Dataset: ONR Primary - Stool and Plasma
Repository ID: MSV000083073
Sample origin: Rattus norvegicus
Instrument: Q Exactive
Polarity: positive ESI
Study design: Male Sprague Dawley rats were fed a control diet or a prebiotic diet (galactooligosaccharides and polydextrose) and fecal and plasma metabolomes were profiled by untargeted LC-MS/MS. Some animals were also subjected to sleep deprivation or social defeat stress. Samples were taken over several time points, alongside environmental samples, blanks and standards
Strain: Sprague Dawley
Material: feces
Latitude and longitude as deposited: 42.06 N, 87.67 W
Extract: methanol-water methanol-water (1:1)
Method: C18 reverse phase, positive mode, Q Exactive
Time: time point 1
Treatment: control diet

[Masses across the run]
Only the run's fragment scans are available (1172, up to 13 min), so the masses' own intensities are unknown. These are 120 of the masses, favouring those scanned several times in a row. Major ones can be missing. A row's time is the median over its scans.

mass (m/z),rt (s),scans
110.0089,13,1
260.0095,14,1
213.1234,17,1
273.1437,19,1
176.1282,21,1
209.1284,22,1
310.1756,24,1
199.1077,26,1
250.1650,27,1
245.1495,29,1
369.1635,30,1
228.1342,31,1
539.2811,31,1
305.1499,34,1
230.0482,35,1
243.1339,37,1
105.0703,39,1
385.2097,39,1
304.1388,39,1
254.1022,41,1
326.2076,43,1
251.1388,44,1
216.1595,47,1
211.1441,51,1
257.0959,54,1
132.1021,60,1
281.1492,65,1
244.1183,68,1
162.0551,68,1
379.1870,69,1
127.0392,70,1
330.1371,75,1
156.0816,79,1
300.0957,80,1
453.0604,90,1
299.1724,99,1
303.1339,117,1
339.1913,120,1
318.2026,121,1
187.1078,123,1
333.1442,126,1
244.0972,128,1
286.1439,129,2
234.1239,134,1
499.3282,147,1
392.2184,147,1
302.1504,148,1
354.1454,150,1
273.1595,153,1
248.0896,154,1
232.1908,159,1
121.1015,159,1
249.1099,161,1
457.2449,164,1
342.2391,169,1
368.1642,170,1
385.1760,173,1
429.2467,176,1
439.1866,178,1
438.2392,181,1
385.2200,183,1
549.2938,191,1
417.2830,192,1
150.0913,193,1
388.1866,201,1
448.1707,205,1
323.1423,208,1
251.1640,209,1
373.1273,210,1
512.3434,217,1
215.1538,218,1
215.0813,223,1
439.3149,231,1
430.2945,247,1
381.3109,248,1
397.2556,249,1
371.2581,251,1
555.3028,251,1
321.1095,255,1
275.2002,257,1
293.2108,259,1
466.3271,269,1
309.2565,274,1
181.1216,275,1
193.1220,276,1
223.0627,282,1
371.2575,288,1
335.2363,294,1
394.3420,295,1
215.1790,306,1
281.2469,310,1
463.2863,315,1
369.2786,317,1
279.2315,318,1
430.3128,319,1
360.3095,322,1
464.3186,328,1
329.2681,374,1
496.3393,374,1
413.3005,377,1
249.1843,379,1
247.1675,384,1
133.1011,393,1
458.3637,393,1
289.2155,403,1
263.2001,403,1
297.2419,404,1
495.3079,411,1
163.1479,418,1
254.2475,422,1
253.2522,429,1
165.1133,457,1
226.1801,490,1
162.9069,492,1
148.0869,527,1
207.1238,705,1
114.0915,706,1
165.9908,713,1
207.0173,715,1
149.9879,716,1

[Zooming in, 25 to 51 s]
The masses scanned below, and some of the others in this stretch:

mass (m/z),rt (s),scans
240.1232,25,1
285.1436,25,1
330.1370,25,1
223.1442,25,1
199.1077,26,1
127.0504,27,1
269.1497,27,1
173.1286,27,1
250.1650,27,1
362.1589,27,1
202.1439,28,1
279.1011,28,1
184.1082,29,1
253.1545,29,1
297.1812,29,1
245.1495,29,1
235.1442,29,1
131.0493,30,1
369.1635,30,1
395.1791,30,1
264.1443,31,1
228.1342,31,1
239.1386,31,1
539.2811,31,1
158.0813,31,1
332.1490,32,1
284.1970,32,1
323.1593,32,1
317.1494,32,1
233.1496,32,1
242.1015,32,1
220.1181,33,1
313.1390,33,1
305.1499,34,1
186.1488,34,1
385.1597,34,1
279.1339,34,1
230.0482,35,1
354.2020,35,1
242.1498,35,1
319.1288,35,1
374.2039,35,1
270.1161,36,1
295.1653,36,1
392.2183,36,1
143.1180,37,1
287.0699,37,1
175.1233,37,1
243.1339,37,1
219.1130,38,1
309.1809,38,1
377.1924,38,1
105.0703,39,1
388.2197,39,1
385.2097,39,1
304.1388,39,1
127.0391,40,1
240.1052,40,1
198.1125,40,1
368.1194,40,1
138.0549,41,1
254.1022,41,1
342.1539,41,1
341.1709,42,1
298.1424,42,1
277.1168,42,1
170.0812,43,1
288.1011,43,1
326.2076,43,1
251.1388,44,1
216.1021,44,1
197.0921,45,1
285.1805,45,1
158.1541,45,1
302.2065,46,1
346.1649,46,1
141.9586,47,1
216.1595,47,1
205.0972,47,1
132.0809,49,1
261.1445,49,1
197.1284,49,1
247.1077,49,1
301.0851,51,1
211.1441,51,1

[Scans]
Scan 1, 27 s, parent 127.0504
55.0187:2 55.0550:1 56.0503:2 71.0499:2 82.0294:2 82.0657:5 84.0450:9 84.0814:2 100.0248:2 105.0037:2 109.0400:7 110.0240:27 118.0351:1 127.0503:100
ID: Tentative: Thymine (C5H6N2O2, [M+H]+), Cc1cnc(O)nc1O, or a close isomer. Class: Organoheterocyclic compounds > Diazines.
Fragment ions:
127.0503 C5H7N2O2+ precursor
110.0240 C5H4NO2+ (NH3 lost)
109.0400 C5H5N2O+ (H2O lost)
84.0450 C4H6NO+ (HNCO lost)
82.0294 C4H4NO+ (CH3NO lost)
56.0503 C3H6N+ (C2HNO2 lost)

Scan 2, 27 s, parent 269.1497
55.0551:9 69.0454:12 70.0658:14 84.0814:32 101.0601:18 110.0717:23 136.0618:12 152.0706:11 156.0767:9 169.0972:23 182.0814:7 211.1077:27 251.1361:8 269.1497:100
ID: Best ion formula, uncertain: C13H21N2O4+. (p = 0.78).
Fragment ions:
269.1497 C13H21N2O4+ precursor
211.1077 C10H15N2O3+ (C3H6O lost)
182.0814 C9H12NO3+ (C4H9NO lost)
169.0972 C8H13N2O2+
152.0706 C8H10NO2+
101.0601 C5H9O2+
84.0814 C5H10N+
70.0658 C4H8N+
69.0454 C3H5N2+
55.0551 C4H7+

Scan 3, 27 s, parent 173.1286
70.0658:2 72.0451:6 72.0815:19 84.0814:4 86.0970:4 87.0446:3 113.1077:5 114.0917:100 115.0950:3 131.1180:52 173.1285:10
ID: Level 2: N-(4-acetamidobutyl)acetamide | C8H16N2O2 | [M+H]+ | C(CCNC(C)=O)CNC(C)=O.
Fragment ions:
173.1285 C8H17N2O2+ precursor
131.1180 C6H15N2O+ (C2H2O lost)
114.0917 C6H12NO+ (*CCCCNC(C)=O)
113.1077 C6H13N2+ (C2H4O2 lost)
86.0970 C5H12N+ (C3H5NO2 lost)
84.0814 C5H10N+ (C3H7NO2 lost)
72.0815 C4H10N+
72.0451 C3H6NO+
70.0658 C4H8N+

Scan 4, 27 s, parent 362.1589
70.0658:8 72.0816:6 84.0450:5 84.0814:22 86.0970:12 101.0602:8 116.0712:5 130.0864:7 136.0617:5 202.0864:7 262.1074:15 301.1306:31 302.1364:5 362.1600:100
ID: Best ion formula, uncertain: C19H24NO6+. This scan alone may not settle the call. (p = 0.75).
Fragment ions:
362.1600 C19H24NO6+ precursor
301.1306 C17H19NO4+•
262.1074 C14H16NO4+
202.0864 C12H12NO2+
130.0864 C6H12NO2+
116.0712 C5H10NO2+
101.0602 C5H9O2+
86.0970 C5H12N+
84.0814 C5H10N+
84.0450 C4H6NO+
72.0816 C4H10N+
70.0658 C4H8N+

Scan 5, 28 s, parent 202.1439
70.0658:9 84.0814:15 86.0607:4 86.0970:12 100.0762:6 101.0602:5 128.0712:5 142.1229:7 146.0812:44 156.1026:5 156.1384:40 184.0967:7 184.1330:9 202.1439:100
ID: Composition C10H20NO3+; not identified further. (p = 1.00).
Fragment ions:
202.1439 C10H20NO3+ precursor
184.1330 C10H18NO2+ (H2O lost)
156.1384 C9H18NO+ (CH2O2 lost)
156.1026 C8H14NO2+ (C2H6O lost)
146.0812 C6H12NO3+ (C4H8 lost)
142.1229 C8H16NO+ (C2H4O2 lost)
128.0712 C6H10NO2+ (C4H10O lost)
101.0602 C5H9O2+
100.0762 C5H10NO+
86.0970 C5H12N+
86.0607 C4H8NO+
84.0814 C5H10N+
70.0658 C4H8N+

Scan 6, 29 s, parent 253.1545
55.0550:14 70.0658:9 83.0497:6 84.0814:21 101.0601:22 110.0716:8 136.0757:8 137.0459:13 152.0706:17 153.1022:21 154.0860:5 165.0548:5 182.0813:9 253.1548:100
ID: C13H21N2O3+; most likely C13H20N2O3 as [M+H]+. No structure assigned. This scan alone may not settle the call. (p = 0.88).
Possible structures for C13H20N2O3 [M+H]+ (probability):
22% NCCCCNC(Cc1ccc(O)cc1)C(=O)O
6% N-(4-aminobutyl)-3-(3,4-dihydroxyphenyl)propanimidic acid, NCCCCNC(=O)CCc1ccc(O)c(O)c1
3% NCCCCNC(=O)C(O)Cc1ccc(O)cc1 (in silico)
69% none of these
Fragment ions:
253.1548 C13H21N2O3+ precursor
182.0813 C9H12NO3+ (C4H9N lost)
165.0548 C9H9O3+ (C4H12N2 lost)
154.0860 C8H12NO2+ (C5H9NO lost)
153.1022 C8H13N2O+
152.0706 C8H10NO2+
136.0757 C8H10NO+
101.0601 C5H9O2+
84.0814 C5H10N+
83.0497 C5H7O+
70.0658 C4H8N+
55.0550 C4H7+

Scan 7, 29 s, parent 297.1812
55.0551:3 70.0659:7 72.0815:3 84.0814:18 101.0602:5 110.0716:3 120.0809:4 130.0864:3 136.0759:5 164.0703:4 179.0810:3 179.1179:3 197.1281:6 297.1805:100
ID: Candidate ion formulas, none certain: C15H25N2O4+ 0.26. Fragments with one fitting formula: 136.0759 C8H10NO+, 130.0864 C6H12NO2+, 120.0809 C8H10N+, 110.0716 C5H8N3+, 101.0602 C5H9O2+, 84.0814 C5H10N+, 72.0815 C4H10N+, 70.0659 C4H8N+, 55.0551 C4H7+. Often a marker: 136.0759 (tyrosine immonium), 120.0809 (phenylalanine immonium), 84.0814 (lysine or pipecolate immonium); isomers are possible.

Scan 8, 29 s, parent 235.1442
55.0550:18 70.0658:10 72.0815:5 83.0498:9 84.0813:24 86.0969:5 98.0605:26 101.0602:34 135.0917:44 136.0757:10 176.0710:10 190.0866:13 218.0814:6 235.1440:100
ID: Elutes with scan 6, and the two masses fit one molecule, C13H20N2O3, as [M+H]+ there and [M+H-H2O]+ here. So this ion is probably C13H19N2O2+.
Fragment ions:
235.1440 C13H19N2O2+ precursor
190.0866 C11H12NO2+ (C2H7N lost)
176.0710 C10H10NO2+ (C3H9N lost)
136.0757 C8H10NO+ (C5H9NO lost)
135.0917 C8H11N2+
101.0602 C5H9O2+
98.0605 C5H8NO+
86.0969 C5H12N+
84.0813 C5H10N+
83.0498 C5H7O+
72.0815 C4H10N+
70.0658 C4H8N+
55.0550 C4H7+

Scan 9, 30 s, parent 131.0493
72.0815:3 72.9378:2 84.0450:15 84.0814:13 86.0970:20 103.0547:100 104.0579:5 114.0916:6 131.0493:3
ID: Precursor loses CO to 103.0547. Fragments with one fitting formula: 103.0547 C8H7+, 84.0814 C5H10N+.

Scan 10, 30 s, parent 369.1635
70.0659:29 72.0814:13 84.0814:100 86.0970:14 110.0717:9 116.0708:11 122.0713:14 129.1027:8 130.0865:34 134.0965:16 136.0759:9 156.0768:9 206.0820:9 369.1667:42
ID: Candidate ion formulas, none certain: C17H25N2O7+ 0.16. Fragments with one fitting formula: 156.0768 C6H10N3O2+, 136.0759 C8H10NO+, 134.0965 C9H12N+, 130.0865 C6H12NO2+, 129.1027 C6H13N2O+, 122.0713 C6H8N3+, 116.0708 C5H10NO2+, 86.0970 C5H12N+, 84.0814 C5H10N+, 72.0814 C4H10N+, 70.0659 C4H8N+. Often a marker: 84.0814 (lysine or pipecolate immonium), 70.0659 (proline immonium); isomers are possible.

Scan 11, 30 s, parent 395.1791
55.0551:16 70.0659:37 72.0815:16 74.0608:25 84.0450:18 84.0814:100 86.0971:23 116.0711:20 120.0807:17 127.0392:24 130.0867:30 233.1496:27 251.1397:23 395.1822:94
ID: Fragments with one fitting formula: 130.0867 C6H12NO2+, 127.0392 C6H7O3+, 120.0807 C8H10N+, 116.0711 C5H10NO2+, 86.0971 C5H12N+, 84.0814 C5H10N+, 84.0450 C4H6NO+, 74.0608 C3H8NO+, 72.0815 C4H10N+, 70.0659 C4H8N+, 55.0551 C4H7+. Often a marker: 120.0807 (phenylalanine immonium), 86.0971 (leucine or isoleucine immonium), 84.0814 (lysine or pipecolate immonium); isomers are possible.

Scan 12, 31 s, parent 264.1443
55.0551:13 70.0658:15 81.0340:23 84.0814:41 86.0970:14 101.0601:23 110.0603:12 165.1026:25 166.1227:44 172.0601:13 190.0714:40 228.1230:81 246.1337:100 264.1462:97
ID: [M+H]+ of C11H21NO6; a weak lead is 3,4,5,6-tetrahydroxy-N-(3-methylbutyl)oxane-2-carboxamide, CC(C)CCNC(=O)C1OC(O)C(O)C(O)C1O or something close to it. (p = 0.50).
Possible structures for C11H21NO6 [M+H]+ (probability):
40% 3,4,5,6-tetrahydroxy-N-(3-methylbutyl)oxane-2-carboxamide, CC(C)CCNC(=O)C1OC(O)C(O)C(O)C1O
60% none of these
Fragment ions:
264.1462 C11H22NO6+ precursor
246.1337 C11H20NO5+ (H2O lost)
228.1230 C11H18NO4+ (2 H2O lost)
190.0714 C7H12NO5+ (C4H10O lost)
166.1227 C10H16NO+
110.0603 C6H8NO+
101.0601 C5H9O2+
86.0970 C5H12N+
84.0814 C5H10N+
81.0340 C5H5O+
70.0658 C4H8N+
55.0551 C4H7+

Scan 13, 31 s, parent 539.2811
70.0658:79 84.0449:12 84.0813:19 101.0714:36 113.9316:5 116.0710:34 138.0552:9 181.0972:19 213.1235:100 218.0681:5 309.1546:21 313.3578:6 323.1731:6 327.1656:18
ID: Candidate ion formulas, none certain: C23H43N2O12+ 0.36. Fragments with one fitting formula: 138.0552 C7H8NO2+, 116.0710 C5H10NO2+, 101.0714 C4H9N2O+, 84.0813 C5H10N+, 84.0449 C4H6NO+, 70.0658 C4H8N+. Often a marker: 84.0813 (lysine or pipecolate immonium), 70.0658 (proline immonium); isomers are possible.

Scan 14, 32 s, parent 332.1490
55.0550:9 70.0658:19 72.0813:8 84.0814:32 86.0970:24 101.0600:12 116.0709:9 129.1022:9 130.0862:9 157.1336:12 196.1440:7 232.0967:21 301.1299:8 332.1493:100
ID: Best ion formula, uncertain: C18H22NO5+. (p = 0.59).
Fragment ions:
332.1493 C18H22NO5+ precursor
232.0967 C13H14NO3+
130.0862 C6H12NO2+
116.0709 C5H10NO2+
101.0600 C5H9O2+
86.0970 C5H12N+
84.0814 C5H10N+
72.0813 C4H10N+
70.0658 C4H8N+
55.0550 C4H7+

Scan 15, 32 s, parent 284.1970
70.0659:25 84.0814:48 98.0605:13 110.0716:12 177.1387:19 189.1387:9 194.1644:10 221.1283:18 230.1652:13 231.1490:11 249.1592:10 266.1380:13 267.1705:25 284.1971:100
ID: Best ion formula, uncertain: C14H26N3O3+. This scan alone may not settle the call. (p = 0.75).
Fragment ions:
284.1971 C14H26N3O3+ precursor
267.1705 C14H23N2O3+ (NH3 lost)
249.1592 C14H21N2O2+ (H2O + NH3 lost)
231.1490 C14H19N2O+ (2 H2O + NH3 lost)
230.1652 C14H20N3+ (3 H2O lost)
221.1283 C12H17N2O2+
189.1387 C12H17N2+
177.1387 C11H17N2+
110.0716 C5H8N3+
98.0605 C5H8NO+
84.0814 C5H10N+
70.0659 C4H8N+

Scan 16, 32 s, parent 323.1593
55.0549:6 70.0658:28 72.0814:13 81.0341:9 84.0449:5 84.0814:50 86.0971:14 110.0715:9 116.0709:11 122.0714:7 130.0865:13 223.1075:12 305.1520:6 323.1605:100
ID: Best ion formula, uncertain: C16H23N2O5+. This ion alone may not settle the call. (p = 0.66).
Fragment ions:
323.1605 C16H23N2O5+ precursor
223.1075 C11H15N2O3+
130.0865 C6H12NO2+
116.0709 C5H10NO2+
86.0971 C5H12N+
84.0814 C5H10N+
84.0449 C4H6NO+
81.0341 C5H5O+
72.0814 C4H10N+
70.0658 C4H8N+
55.0549 C4H7+

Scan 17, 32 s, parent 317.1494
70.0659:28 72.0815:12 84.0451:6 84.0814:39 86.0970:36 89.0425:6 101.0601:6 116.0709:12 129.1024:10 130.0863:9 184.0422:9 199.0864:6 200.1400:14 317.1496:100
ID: Best ion formula, uncertain: C17H21N2O4+. The call may need more than this one scan. (p = 0.67).
Fragment ions:
317.1496 C17H21N2O4+ precursor
199.0864 C12H11N2O+
130.0863 C6H12NO2+
129.1024 C6H13N2O+
116.0709 C5H10NO2+
101.0601 C5H9O2+
86.0970 C5H12N+
84.0814 C5H10N+
84.0451 C4H6NO+
72.0815 C4H10N+
70.0659 C4H8N+

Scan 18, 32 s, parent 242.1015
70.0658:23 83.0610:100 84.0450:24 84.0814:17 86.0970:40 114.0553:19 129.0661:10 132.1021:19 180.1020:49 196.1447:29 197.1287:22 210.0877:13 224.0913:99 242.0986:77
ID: Precursor loses H2O to 224.0913. Fragments with one fitting formula: 132.1021 C6H14NO2+, 114.0553 C5H8NO2+, 86.0970 C5H12N+, 84.0814 C5H10N+, 84.0450 C4H6NO+, 83.0610 C4H7N2+, 70.0658 C4H8N+. Often a marker: 86.0970 (leucine or isoleucine immonium), 84.0814 (lysine or pipecolate immonium), 84.0450 (glutamate or glutamine fragment); isomers are possible.

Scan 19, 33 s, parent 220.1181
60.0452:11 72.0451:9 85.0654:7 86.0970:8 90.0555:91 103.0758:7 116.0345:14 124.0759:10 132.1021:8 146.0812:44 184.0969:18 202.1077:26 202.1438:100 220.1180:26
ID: [M+H]+ of C9H17NO5, probably pantothenic acid, CC(C)(CO)C(O)C(=O)NCCC(=O)O. (p = 0.84).
Possible structures for C9H17NO5 [M+H]+ (probability):
84% pantothenic acid, CC(C)(CO)C(O)C(=O)NCCC(=O)O
16% none of these
Fragment ions:
220.1180 C9H18NO5+ precursor
202.1077 C9H16NO4+ (H2O lost)
184.0969 C9H14NO3+ (2 H2O lost)
146.0812 C6H12NO3+ (*NC(=O)C(O)C(C)(C)CO)
132.1021 C6H14NO2+ (C3H4O3 lost)
124.0759 C7H10NO+
116.0345 C4H6NO3+ (*C(=O)NCCC(=O)O)
103.0758 C5H11O2+ (*C(O)C(C)(C)CO)
90.0555 C3H8NO2+
86.0970 C5H12N+
85.0654 C5H9O+
72.0451 C3H6NO+
60.0452 C2H6NO+

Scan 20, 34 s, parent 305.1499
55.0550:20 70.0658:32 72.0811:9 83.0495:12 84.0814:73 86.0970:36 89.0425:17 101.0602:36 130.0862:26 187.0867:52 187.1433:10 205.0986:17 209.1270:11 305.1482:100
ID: Candidate ion formulas, none certain: C16H21N2O4+ 0.55. Top candidate: [M+H]+ of C16H20N2O4. If C16H21N2O4+: assigned product ions: 187.0867 C11H11N2O+, 130.0862 C6H12NO2+, 101.0602 C5H9O2+, 86.0970 C5H12N+, 84.0814 C5H10N+, 83.0495 C5H7O+, 72.0811 C4H10N+, 70.0658 C4H8N+, 55.0550 C4H7+.

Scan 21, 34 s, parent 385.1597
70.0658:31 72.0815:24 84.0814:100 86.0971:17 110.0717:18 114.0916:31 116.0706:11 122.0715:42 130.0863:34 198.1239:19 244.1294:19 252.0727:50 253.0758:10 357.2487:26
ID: Best ion formula, uncertain: C17H25N2O8+. This ion alone may not settle the call. (p = 0.51).
Fragment ions:
252.0727 C8H14NO8+
130.0863 C6H12NO2+
116.0706 C5H10NO2+
114.0916 C6H12NO+
86.0971 C5H12N+
84.0814 C5H10N+
72.0815 C4H10N+
70.0658 C4H8N+

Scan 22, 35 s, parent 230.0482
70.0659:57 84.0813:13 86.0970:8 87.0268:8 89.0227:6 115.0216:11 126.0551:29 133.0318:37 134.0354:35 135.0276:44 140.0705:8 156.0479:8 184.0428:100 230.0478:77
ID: Best ion formula, uncertain: C9H12NO4S+. (p = 0.77).
Fragment ions:
230.0478 C9H12NO4S+ precursor
184.0428 C8H10NO2S+ (CH2O2 lost)
156.0479 C7H10NOS+ (C2H2O3 lost)
140.0705 C7H10NO2+ (C2H2O2S lost)
133.0318 C5H9O2S+ (C4H3NO2 lost)
126.0551 C6H8NO2+
115.0216 C5H7OS+
89.0227 C3H5O3+
87.0268 C4H7S+
84.0813 C5H10N+
70.0659 C4H8N+

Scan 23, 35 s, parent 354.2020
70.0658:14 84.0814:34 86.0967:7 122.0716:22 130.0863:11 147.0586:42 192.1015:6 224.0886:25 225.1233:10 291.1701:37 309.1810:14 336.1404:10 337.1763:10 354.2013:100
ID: Best ion formula, uncertain: C17H28N3O5+. The call may need more than this one scan. (p = 0.58).
Fragment ions:
354.2013 C17H28N3O5+ precursor
337.1763 C17H25N2O5+ (NH3 lost)
309.1810 C16H25N2O4+ (CH3NO lost)
291.1701 C16H23N2O3+ (CH5NO2 lost)
225.1233 C11H17N2O3+
192.1015 C11H14NO2+
130.0863 C6H12NO2+
122.0716 C6H8N3+
86.0967 C5H12N+
84.0814 C5H10N+
70.0658 C4H8N+

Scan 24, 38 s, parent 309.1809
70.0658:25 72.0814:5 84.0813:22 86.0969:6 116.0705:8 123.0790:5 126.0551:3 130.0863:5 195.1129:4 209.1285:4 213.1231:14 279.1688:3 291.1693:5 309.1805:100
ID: Composition C16H25N2O4+; not identified further. (p = 0.92).
Fragment ions:
309.1805 C16H25N2O4+ precursor
213.1231 C10H17N2O3+ (C6H8O lost)
209.1285 C11H17N2O2+
195.1129 C10H15N2O2+
130.0863 C6H12NO2+
126.0551 C6H8NO2+
116.0705 C5H10NO2+
86.0969 C5H12N+
84.0813 C5H10N+
72.0814 C4H10N+
70.0658 C4H8N+

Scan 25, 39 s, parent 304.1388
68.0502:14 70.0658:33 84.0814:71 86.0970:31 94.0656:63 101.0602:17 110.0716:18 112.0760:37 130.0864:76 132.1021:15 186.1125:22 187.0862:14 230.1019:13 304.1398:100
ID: Best ion formula, uncertain: C13H22NO7+. (p = 0.70).
Fragment ions:
304.1398 C13H22NO7+ precursor
230.1019 C10H16NO5+ (C3H6O2 lost)
186.1125 C9H16NO3+
132.1021 C6H14NO2+
130.0864 C6H12NO2+
112.0760 C6H10NO+
101.0602 C5H9O2+
94.0656 C6H8N+
86.0970 C5H12N+
84.0814 C5H10N+
70.0658 C4H8N+
68.0502 C4H6N+

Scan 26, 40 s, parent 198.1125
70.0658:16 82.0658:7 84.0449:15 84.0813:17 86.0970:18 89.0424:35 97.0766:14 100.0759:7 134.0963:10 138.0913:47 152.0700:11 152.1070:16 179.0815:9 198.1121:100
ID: Composition C10H16NO3+; not identified further. (p = 0.99).
Fragment ions:
198.1121 C10H16NO3+ precursor
152.1070 C9H14NO+ (CH2O2 lost)
152.0700 C8H10NO2+ (C2H6O lost)
138.0913 C8H12NO+ (C2H4O2 lost)
134.0963 C9H12N+ (CH2O2 + H2O lost)
100.0759 C5H10NO+ (C5H6O2 lost)
86.0970 C5H12N+
84.0813 C5H10N+
84.0449 C4H6NO+
82.0658 C5H8N+
70.0658 C4H8N+

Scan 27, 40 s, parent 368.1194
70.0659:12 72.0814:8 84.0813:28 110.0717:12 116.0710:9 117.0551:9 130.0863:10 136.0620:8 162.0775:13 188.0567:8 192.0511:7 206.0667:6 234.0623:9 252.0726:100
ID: C14H18N5O7+; most likely C14H17N5O7 as [M+H]+. No structure assigned. (p = 0.97). Likely class: Purine nucleosides.
Possible structures for C14H17N5O7 [M+H]+ (probability):
22% O=C(O)CC(Nc1ncnc2c1ncn2C1CC(O)C(CO)O1)C(=O)O (in silico)
78% none of these
Fragment ions:
252.0726 C9H10N5O4+
188.0567 C8H6N5O+
162.0775 C7H8N5+
136.0620 C5H6N5+
130.0863 C6H12NO2+
117.0551 C5H9O3+
116.0710 C5H10NO2+
110.0717 C5H8N3+
84.0813 C5H10N+
72.0814 C4H10N+
70.0659 C4H8N+

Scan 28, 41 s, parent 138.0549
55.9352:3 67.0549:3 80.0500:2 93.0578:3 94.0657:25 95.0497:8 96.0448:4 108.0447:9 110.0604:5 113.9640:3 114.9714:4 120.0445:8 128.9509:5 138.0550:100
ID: Composition C7H8NO2+; not identified further. (p = 1.00).
Fragment ions:
138.0550 C7H8NO2+ precursor
120.0445 C7H6NO+ (H2O lost)
110.0604 C6H8NO+ (CO lost)
108.0447 C6H6NO+ (CH2O lost)
96.0448 C5H6NO+ (C2H2O lost)
95.0497 C6H7O+ (HNCO lost)
94.0657 C6H8N+ (CO2 lost)
93.0578 C6H7N+•
80.0500 C5H6N+ (C2H2O2 lost)
67.0549 C5H7+ (C2HNO2 lost)

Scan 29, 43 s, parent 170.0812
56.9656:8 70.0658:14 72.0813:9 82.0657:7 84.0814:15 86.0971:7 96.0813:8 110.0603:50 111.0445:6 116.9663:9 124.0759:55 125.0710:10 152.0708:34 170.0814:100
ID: Composition C8H12NO3+; not identified further. (p = 1.00).
Fragment ions:
170.0814 C8H12NO3+ precursor
152.0708 C8H10NO2+ (H2O lost)
124.0759 C7H10NO+ (CH2O2 lost)
111.0445 C6H7O2+ (C2H5NO lost)
110.0603 C6H8NO+ (C2H4O2 lost)
96.0813 C6H10N+ (C2H2O3 lost)
86.0971 C5H12N+ (C3O3 lost)
84.0814 C5H10N+ (C3H2O3 lost)
82.0657 C5H8N+ (C3H4O3 lost)
72.0813 C4H10N+ (C4H2O3 lost)
70.0658 C4H8N+

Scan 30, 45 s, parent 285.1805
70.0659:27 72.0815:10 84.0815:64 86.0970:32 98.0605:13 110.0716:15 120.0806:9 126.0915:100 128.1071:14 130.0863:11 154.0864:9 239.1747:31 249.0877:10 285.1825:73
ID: C14H25N2O4+; most likely C14H24N2O4 as [M+H]+. No structure assigned. (p = 0.83). Likely class: Carboxylic acids and derivatives.
Possible structures for C14H24N2O4 [M+H]+ (probability):
14% CCC(C)C(NC(=O)C1CCCN(C(C)=O)C1)C(=O)O
86% none of these
Fragment ions:
285.1825 C14H25N2O4+ precursor
239.1747 C13H23N2O2+ (CH2O2 lost)
154.0864 C8H12NO2+
130.0863 C6H12NO2+
128.1071 C7H14NO+
126.0915 C7H12NO+
120.0806 C8H10N+
98.0605 C5H8NO+
86.0970 C5H12N+
84.0815 C5H10N+
72.0815 C4H10N+
70.0659 C4H8N+

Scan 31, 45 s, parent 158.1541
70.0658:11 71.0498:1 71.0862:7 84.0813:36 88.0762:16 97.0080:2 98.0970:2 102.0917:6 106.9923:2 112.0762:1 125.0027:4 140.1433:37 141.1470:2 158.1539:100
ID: C9H20NO+; most likely C9H19NO as [M+H]+. No structure assigned. (p = 0.95).
Possible structures for C9H19NO [M+H]+ (probability):
10% N-pentylbutanamide, CCCCCNC(=O)CCC
90% none of these
Fragment ions:
158.1539 C9H20NO+ precursor
140.1433 C9H18N+ (H2O lost)
102.0917 C5H12NO+ (C4H8 lost)
98.0970 C6H12N+ (C3H8O lost)
88.0762 C4H10NO+ (C5H10 lost)
84.0813 C5H10N+ (C4H10O lost)
71.0862 C5H11+ (C4H9NO lost)
70.0658 C4H8N+ (C5H12O lost)

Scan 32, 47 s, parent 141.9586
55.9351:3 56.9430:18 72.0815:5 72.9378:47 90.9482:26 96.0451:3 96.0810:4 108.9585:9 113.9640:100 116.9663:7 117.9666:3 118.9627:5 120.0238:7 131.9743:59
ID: Likely inorganic or metal-containing ion. (p = 0.80)

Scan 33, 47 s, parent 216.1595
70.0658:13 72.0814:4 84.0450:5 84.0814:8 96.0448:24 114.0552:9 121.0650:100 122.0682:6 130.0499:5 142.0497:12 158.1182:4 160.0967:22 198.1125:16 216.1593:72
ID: Composition C11H22NO3+; not identified further. (p = 0.90).
Fragment ions:
216.1593 C11H22NO3+ precursor
160.0967 C7H14NO3+ (C4H8 lost)
158.1182 C8H16NO2+ (C3H6O lost)
130.0499 C5H8NO3+ (C6H14 lost)
121.0650 C8H9O+
114.0552 C5H8NO2+
96.0448 C5H6NO+
84.0814 C5H10N+
84.0450 C4H6NO+
72.0814 C4H10N+
70.0658 C4H8N+

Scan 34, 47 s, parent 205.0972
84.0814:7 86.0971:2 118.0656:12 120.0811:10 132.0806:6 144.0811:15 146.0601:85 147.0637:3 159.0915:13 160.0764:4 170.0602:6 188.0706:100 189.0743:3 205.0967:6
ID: [M+H]+, C11H12N2O2, O=C(O)C(N)Cc1c[nH]c2ccccc12, Tryptophan [level 2] Alternative with the same formula: O=C(O)CNCc1c[nH]c2ccccc12.
Fragment ions:
205.0967 C11H13N2O2+ precursor
188.0706 C11H10NO2+ (NH3 lost)
170.0602 C11H8NO+ (H2O + NH3 lost)
160.0764 C10H10NO+ (CH3NO lost)
159.0915 C10H11N2+ (CH2O2 lost)
146.0601 C9H8NO+ (C2H5NO lost)
144.0811 C10H10N+ (CH3NO2 lost)
132.0806 C9H10N+ (C2H3NO2 lost)
118.0656 C8H8N+ (C3H5NO2 lost)

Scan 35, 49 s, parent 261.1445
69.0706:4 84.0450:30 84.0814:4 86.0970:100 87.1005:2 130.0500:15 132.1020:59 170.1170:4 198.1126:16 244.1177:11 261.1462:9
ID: Putatively gamma-Glutamylleucine (C11H20N2O5, [M+H]+): CC(C)CC(NC(=O)CCC(N)C(=O)O)C(=O)O Regioisomers cannot be ruled out by MS2.
Fragment ions:
261.1462 C11H21N2O5+ precursor
244.1177 C11H18NO5+ (NH3 lost)
198.1126 C10H16NO3+ (CH5NO2 lost)
170.1170 C9H16NO2+ (C2H5NO3 lost)
132.1020 C6H14NO2+
130.0500 C5H8NO3+
86.0970 C5H12N+
84.0450 C4H6NO+

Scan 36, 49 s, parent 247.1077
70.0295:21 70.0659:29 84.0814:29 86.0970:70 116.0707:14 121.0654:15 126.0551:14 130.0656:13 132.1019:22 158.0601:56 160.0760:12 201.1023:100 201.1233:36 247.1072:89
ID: Best ion formula, uncertain: C13H15N2O3+. (p = 0.76).
Fragment ions:
247.1072 C13H15N2O3+ precursor
201.1023 C12H13N2O+ (CH2O2 lost)
160.0760 C10H10NO+ (C3H5NO2 lost)
158.0601 C10H8NO+ (C3H7NO2 lost)
130.0656 C9H8N+
126.0551 C6H8NO2+
121.0654 C8H9O+
116.0707 C5H10NO2+
84.0814 C5H10N+
70.0659 C4H8N+
70.0295 C3H4NO+

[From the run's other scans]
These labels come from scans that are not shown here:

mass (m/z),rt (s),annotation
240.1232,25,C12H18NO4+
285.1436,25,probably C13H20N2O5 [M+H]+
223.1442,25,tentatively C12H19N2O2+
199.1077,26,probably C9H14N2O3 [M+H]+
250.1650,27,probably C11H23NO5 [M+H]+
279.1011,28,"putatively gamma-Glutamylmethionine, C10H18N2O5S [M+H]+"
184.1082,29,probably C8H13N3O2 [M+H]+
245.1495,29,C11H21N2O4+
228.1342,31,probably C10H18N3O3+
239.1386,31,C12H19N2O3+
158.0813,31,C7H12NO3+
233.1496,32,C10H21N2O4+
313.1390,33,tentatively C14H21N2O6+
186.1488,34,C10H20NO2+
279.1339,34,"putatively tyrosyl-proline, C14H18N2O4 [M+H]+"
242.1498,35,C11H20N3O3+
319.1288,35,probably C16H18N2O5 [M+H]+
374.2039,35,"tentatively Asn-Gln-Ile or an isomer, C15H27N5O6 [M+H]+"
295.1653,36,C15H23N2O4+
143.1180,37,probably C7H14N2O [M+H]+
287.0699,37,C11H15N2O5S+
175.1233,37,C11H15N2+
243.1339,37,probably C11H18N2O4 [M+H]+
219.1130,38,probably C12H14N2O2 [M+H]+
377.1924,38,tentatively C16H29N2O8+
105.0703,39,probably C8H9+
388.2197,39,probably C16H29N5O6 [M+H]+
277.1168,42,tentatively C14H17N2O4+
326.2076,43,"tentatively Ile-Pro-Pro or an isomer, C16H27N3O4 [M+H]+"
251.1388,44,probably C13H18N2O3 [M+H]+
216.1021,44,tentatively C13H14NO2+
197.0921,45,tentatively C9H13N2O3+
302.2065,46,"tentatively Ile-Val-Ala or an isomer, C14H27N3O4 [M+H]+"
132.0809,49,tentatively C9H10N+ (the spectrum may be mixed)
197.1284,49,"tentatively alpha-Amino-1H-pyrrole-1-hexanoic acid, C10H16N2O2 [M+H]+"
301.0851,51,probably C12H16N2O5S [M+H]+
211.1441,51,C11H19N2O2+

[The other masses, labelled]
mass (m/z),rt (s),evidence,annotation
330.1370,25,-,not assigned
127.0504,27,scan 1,"tentatively Thymine or an isomer, C5H6N2O2 [M+H]+"
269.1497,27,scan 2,tentatively C13H21N2O4+
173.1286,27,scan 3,"putatively N-(4-acetamidobutyl)acetamide, C8H16N2O2 [M+H]+"
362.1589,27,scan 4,tentatively C19H24NO6+
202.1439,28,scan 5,C10H20NO3+
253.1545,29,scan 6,probably C13H20N2O3 [M+H]+
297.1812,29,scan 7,not assigned
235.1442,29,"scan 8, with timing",probably [M+H-H2O]+ of the molecule that gives 253.1545 (C13H20N2O3)
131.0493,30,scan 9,not assigned
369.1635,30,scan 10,not assigned
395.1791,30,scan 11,not assigned
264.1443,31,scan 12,"tentatively 3,4,5,6-tetrahydroxy-N-(3-methylbutyl)oxane-2-carboxamide or an isomer, C11H21NO6 [M+H]+"
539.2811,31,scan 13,not assigned
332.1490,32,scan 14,tentatively C18H22NO5+
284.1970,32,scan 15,tentatively C14H26N3O3+
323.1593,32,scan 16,tentatively C16H23N2O5+
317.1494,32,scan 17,tentatively C17H21N2O4+
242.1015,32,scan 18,not assigned
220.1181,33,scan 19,"likely pantothenic acid, C9H17NO5 [M+H]+"
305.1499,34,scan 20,not assigned
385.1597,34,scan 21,tentatively C17H25N2O8+
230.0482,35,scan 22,tentatively C9H12NO4S+
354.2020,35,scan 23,tentatively C17H28N3O5+
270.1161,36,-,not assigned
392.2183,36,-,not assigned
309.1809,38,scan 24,C16H25N2O4+
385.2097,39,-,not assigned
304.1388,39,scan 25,tentatively C13H22NO7+
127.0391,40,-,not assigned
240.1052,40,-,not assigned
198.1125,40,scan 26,C10H16NO3+
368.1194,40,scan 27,probably C14H17N5O7 [M+H]+
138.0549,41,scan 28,C7H8NO2+
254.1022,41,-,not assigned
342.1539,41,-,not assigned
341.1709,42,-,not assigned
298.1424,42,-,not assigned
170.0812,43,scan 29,C8H12NO3+
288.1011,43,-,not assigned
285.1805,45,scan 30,probably C14H24N2O4 [M+H]+
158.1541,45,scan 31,probably C9H19NO [M+H]+
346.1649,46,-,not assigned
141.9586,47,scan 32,probably an inorganic or metal-containing ion
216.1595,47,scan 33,C11H22NO3+
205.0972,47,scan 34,"putatively Tryptophan or an isomer, C11H12N2O2 [M+H]+"
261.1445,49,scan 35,"putatively gamma-Glutamylleucine or an isomer, C11H20N2O5 [M+H]+"
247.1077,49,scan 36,tentatively C13H15N2O3+

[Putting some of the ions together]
- At 29 s, 2 masses probably come from one molecule, C13H20N2O3: 253.1545 [M+H]+ and 235.1442 [M+H-H2O]+.